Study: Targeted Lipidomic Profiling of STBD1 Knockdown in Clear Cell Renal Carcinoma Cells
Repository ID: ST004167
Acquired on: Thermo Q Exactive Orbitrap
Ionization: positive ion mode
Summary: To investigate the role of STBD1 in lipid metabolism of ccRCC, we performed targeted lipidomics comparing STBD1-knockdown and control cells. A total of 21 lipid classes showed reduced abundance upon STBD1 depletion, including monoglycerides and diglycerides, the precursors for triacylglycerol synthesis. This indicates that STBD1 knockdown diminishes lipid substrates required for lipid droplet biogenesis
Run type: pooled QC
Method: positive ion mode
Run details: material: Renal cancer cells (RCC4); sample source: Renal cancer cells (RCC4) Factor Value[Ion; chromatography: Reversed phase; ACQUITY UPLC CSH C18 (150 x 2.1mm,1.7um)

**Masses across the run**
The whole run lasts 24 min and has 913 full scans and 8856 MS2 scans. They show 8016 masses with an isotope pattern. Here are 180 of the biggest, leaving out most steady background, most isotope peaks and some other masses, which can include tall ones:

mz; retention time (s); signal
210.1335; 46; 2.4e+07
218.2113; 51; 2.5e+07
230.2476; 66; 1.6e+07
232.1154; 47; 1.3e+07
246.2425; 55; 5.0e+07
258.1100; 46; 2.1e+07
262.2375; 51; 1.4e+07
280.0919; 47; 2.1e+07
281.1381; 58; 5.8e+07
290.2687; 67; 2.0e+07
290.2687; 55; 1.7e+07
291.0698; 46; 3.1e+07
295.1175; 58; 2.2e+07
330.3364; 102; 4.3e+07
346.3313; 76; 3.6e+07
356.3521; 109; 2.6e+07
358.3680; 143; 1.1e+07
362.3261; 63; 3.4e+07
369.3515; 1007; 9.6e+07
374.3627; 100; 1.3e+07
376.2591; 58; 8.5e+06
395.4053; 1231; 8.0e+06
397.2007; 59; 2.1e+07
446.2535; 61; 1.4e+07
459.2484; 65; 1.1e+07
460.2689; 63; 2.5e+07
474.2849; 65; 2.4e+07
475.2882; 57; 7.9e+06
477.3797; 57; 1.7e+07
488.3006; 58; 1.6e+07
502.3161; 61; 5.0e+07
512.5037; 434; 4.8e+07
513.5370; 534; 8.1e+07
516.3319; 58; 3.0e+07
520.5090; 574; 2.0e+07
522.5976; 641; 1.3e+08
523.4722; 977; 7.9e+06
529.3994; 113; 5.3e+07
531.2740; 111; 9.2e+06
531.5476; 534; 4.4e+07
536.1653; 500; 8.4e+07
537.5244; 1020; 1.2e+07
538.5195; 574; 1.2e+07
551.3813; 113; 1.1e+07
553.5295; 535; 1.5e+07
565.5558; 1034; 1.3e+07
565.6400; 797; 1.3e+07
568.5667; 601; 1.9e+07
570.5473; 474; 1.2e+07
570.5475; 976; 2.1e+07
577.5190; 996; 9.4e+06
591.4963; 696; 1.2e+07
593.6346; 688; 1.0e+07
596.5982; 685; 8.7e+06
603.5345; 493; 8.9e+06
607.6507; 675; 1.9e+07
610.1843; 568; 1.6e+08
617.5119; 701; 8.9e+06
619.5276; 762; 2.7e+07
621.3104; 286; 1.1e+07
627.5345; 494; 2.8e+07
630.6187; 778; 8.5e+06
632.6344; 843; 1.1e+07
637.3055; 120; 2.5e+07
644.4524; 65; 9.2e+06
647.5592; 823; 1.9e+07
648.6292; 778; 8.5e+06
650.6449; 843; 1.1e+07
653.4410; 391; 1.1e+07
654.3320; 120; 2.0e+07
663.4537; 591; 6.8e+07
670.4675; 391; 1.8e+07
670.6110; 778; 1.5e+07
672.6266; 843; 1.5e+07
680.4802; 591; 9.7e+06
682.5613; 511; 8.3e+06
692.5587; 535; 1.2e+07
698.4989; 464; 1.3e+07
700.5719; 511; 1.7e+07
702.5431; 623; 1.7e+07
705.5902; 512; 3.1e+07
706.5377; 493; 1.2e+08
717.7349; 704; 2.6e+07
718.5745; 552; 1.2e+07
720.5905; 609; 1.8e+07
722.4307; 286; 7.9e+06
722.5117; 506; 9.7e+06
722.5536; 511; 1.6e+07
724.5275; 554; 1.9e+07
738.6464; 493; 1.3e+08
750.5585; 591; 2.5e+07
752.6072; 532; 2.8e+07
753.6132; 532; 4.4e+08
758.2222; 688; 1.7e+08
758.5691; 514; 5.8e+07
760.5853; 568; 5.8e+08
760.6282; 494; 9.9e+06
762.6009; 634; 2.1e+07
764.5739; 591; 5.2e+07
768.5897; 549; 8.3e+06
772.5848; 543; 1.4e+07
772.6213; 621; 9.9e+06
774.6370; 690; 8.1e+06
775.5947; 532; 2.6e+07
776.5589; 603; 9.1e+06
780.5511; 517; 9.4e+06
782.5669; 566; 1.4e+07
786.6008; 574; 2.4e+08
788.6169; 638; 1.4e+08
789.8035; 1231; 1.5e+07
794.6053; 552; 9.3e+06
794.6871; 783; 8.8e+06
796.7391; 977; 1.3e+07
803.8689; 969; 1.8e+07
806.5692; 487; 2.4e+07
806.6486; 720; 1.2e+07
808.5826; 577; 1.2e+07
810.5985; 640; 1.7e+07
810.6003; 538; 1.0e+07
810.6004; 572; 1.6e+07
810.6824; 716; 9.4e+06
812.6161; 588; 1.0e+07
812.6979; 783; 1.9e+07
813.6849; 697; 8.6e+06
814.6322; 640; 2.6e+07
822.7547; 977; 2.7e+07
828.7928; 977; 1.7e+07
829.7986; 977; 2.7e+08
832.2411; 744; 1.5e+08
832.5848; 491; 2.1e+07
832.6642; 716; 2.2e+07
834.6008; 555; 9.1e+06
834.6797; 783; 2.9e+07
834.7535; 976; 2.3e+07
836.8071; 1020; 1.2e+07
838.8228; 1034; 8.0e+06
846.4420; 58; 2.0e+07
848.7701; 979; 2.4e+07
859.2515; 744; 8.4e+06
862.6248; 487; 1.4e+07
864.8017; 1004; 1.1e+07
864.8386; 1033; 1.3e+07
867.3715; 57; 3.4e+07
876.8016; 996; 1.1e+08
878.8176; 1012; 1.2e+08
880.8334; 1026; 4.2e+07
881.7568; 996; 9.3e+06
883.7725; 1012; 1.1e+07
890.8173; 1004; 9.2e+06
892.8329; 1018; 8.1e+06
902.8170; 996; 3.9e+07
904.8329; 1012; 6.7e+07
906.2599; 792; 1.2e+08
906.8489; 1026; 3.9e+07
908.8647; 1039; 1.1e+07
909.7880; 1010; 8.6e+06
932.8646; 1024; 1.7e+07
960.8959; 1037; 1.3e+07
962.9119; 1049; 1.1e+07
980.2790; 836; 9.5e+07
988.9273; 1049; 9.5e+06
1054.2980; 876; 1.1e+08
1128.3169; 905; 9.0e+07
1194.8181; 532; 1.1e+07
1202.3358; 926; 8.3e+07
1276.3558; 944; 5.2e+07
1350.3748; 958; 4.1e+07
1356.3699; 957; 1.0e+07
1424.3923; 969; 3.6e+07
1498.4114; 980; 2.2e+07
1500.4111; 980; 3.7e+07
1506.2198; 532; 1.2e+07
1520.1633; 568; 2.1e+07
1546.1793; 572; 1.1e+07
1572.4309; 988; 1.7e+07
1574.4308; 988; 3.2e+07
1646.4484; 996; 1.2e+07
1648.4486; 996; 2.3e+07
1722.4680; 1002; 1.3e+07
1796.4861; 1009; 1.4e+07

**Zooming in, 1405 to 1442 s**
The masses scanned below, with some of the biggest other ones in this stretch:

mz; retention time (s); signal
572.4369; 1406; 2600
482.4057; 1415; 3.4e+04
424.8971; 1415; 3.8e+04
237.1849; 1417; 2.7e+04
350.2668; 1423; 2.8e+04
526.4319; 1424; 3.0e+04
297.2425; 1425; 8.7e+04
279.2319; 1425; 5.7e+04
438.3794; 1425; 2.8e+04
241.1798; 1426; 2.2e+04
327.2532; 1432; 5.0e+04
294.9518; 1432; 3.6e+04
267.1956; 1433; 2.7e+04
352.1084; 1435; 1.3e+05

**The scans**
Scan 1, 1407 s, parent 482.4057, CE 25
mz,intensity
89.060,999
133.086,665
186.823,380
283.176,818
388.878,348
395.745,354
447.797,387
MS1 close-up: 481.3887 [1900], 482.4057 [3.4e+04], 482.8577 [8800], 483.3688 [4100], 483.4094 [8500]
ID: Ion C25H56NO7+, likely [M+NH4]+ of C25H52O7; structure open. Confidence 0.94. Class: Organooxygen compounds.
Assigned peaks:
283.176 = C12H27O7+ loss of C13H29N

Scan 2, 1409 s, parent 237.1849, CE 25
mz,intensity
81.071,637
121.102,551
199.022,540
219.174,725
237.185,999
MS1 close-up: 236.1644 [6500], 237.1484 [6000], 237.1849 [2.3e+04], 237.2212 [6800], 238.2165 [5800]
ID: The ion is C15H25O2+. Confidence 0.99.
Assigned peaks:
237.185 = C15H25O2+ (precursor)
219.174 = C15H23O+ loss of H2O
121.102 = C9H13+ loss of C6H12O2
81.071 = C6H9+ loss of C9H16O2

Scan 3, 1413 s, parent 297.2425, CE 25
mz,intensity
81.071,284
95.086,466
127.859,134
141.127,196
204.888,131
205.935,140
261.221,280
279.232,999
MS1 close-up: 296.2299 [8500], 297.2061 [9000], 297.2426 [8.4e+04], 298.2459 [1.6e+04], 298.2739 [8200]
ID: The ion is C18H33O3+. Confidence 1.00.
Assigned peaks:
279.232 = C18H31O2+ loss of H2O
141.127 = C9H17O+ loss of C9H16O2
95.086 = C7H11+
81.071 = C6H9+

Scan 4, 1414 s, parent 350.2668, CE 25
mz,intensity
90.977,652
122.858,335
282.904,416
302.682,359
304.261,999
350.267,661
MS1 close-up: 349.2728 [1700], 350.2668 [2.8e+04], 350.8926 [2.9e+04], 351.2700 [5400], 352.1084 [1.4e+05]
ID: Ion formula probably C19H37NNaO3+. Some main peaks are unassigned, so the spectrum may be mixed.

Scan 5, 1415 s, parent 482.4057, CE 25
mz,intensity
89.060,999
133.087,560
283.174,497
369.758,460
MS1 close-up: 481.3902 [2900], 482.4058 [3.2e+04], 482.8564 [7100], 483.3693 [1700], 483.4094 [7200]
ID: Ion C25H56NO7+, likely [M+NH4]+ of C25H52O7; structure open. Confidence 0.91. Class: Organooxygen compounds. This scan alone may not settle the call.
Ranked candidates for C25H52O7 [M+NH4]+:
23% CCCCCCCCCCCCCOCCOCCOCCOCCOCCOCCO
5% CCCCCCCCCCCC(C)OCCOCCOCCOCCOCCOCCO (in silico)
72% none of these

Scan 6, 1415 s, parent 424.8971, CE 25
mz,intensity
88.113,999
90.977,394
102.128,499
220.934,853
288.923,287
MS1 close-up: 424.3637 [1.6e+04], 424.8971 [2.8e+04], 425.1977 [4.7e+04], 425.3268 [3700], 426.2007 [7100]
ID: Likely inorganic or metal-containing ion. Confidence 0.80. The spectrum may be mixed.

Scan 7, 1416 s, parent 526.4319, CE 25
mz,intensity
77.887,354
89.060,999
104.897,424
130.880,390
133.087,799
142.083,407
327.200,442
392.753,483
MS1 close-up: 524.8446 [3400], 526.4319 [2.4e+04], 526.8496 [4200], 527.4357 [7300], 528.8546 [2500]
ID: Ion formula probably C27H60NO8+.

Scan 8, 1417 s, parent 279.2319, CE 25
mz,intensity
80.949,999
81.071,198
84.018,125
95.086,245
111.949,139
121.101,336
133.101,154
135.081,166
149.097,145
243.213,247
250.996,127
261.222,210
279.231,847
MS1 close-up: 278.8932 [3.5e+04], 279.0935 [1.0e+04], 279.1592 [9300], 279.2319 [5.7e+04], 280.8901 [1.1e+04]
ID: Low-mass fragments fit 135.081 C9H11O+, 133.101 C10H13+, 121.101 C9H13+, 95.086 C7H11+. The spectrum may be mixed.

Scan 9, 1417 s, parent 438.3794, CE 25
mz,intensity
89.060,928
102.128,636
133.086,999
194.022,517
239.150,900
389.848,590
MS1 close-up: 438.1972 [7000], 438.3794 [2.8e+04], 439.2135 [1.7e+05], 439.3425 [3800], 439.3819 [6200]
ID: Ion formula probably C23H52NO6+. Confidence 0.86. Class: Organooxygen compounds.
Assigned peaks:
239.150 = C10H23O6+ loss of C13H29N

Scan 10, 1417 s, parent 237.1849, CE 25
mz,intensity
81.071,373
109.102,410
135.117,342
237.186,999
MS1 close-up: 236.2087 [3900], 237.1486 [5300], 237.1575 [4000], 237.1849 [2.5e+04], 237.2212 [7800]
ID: The ion is C15H25O2+. Confidence 0.99.
Assigned peaks:
237.186 = C15H25O2+ (precursor)
135.117 = C10H15+ loss of C5H10O2
109.102 = C8H13+ loss of C7H12O2
81.071 = C6H9+ loss of C9H16O2
Ranked candidates for C15H24O2 [M+H]+:
7% CC(=O)OCC1C2C(C)CCC2C2(C)CCC12
3% ethyl (4E)-5,9-dimethyl-2-methylidenedeca-4,8-dienoate, C=C(CC=C(C)CCC=C(C)C)C(=O)OCC
90% none of these

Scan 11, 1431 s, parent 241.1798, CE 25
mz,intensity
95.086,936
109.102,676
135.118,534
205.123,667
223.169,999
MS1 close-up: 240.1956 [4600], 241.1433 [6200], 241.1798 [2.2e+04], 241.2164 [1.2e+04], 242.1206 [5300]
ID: The ion is C14H25O3+. Confidence 0.99.
Assigned peaks:
223.169 = C14H23O2+ loss of H2O
135.118 = C10H15+ loss of C4H10O3
109.102 = C8H13+ loss of C6H12O3
95.086 = C7H11+ loss of C7H14O3

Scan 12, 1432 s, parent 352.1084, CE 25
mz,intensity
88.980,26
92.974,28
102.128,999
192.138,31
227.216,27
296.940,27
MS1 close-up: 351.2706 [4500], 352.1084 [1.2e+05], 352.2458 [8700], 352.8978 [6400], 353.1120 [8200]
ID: Candidate ion formulas, none certain: C19H20ClNNaO2+ 0.86. Top candidate: [M+Na]+ of C19H20ClNO2. Low-mass fragments fit 102.128 C6H16N+.

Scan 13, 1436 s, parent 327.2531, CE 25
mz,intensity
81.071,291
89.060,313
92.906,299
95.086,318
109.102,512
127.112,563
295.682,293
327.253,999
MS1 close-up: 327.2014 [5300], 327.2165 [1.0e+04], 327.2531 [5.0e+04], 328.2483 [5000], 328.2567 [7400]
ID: The ion is C19H35O4+. Confidence 1.00.
Assigned peaks:
327.253 = C19H35O4+ (precursor)
127.112 = C8H15O+
109.102 = C8H13+
95.086 = C7H11+
81.071 = C6H9+

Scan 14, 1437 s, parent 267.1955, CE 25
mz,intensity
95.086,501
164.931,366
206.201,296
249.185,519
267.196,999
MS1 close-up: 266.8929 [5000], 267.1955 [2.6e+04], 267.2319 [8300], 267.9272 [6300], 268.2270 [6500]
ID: The ion is C16H27O3+. Confidence 0.94.
Assigned peaks:
267.196 = C16H27O3+ (precursor)
249.185 = C16H25O2+ loss of H2O
95.086 = C7H11+ loss of C9H16O3

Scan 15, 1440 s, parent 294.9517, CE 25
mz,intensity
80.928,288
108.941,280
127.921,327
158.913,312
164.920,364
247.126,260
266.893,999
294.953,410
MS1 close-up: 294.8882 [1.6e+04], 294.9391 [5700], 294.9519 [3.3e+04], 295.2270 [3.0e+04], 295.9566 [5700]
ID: Likely inorganic or metal-containing ion. Confidence 0.65. The spectrum may be mixed.

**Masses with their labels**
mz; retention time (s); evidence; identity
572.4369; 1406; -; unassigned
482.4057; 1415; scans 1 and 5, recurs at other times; probably C25H52O7 [M+NH4]+ (perhaps background, or a peak's tail)
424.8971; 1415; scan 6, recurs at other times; probably an inorganic or metal-containing ion (perhaps background, or a peak's tail)
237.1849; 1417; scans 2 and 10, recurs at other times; C15H25O2+ (perhaps background, or a peak's tail)
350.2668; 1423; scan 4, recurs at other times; tentatively C19H37NNaO3+ (the spectrum may be mixed) (perhaps background, or a peak's tail)
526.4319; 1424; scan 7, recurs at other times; tentatively C27H60NO8+ (perhaps background, or a peak's tail)
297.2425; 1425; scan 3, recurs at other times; C18H33O3+ (perhaps background, or a peak's tail)
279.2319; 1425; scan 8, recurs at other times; unassigned (perhaps background, or a peak's tail)
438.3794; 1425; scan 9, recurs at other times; tentatively C23H52NO6+ (perhaps background, or a peak's tail)
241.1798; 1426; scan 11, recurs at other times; C14H25O3+ (perhaps background, or a peak's tail)
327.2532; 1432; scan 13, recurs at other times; C19H35O4+ (perhaps background, or a peak's tail)
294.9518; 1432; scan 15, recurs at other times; probably an inorganic or metal-containing ion (perhaps background, or a peak's tail)
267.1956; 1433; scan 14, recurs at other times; C16H27O3+ (perhaps background, or a peak's tail)
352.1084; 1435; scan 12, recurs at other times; unassigned (perhaps background, or a peak's tail)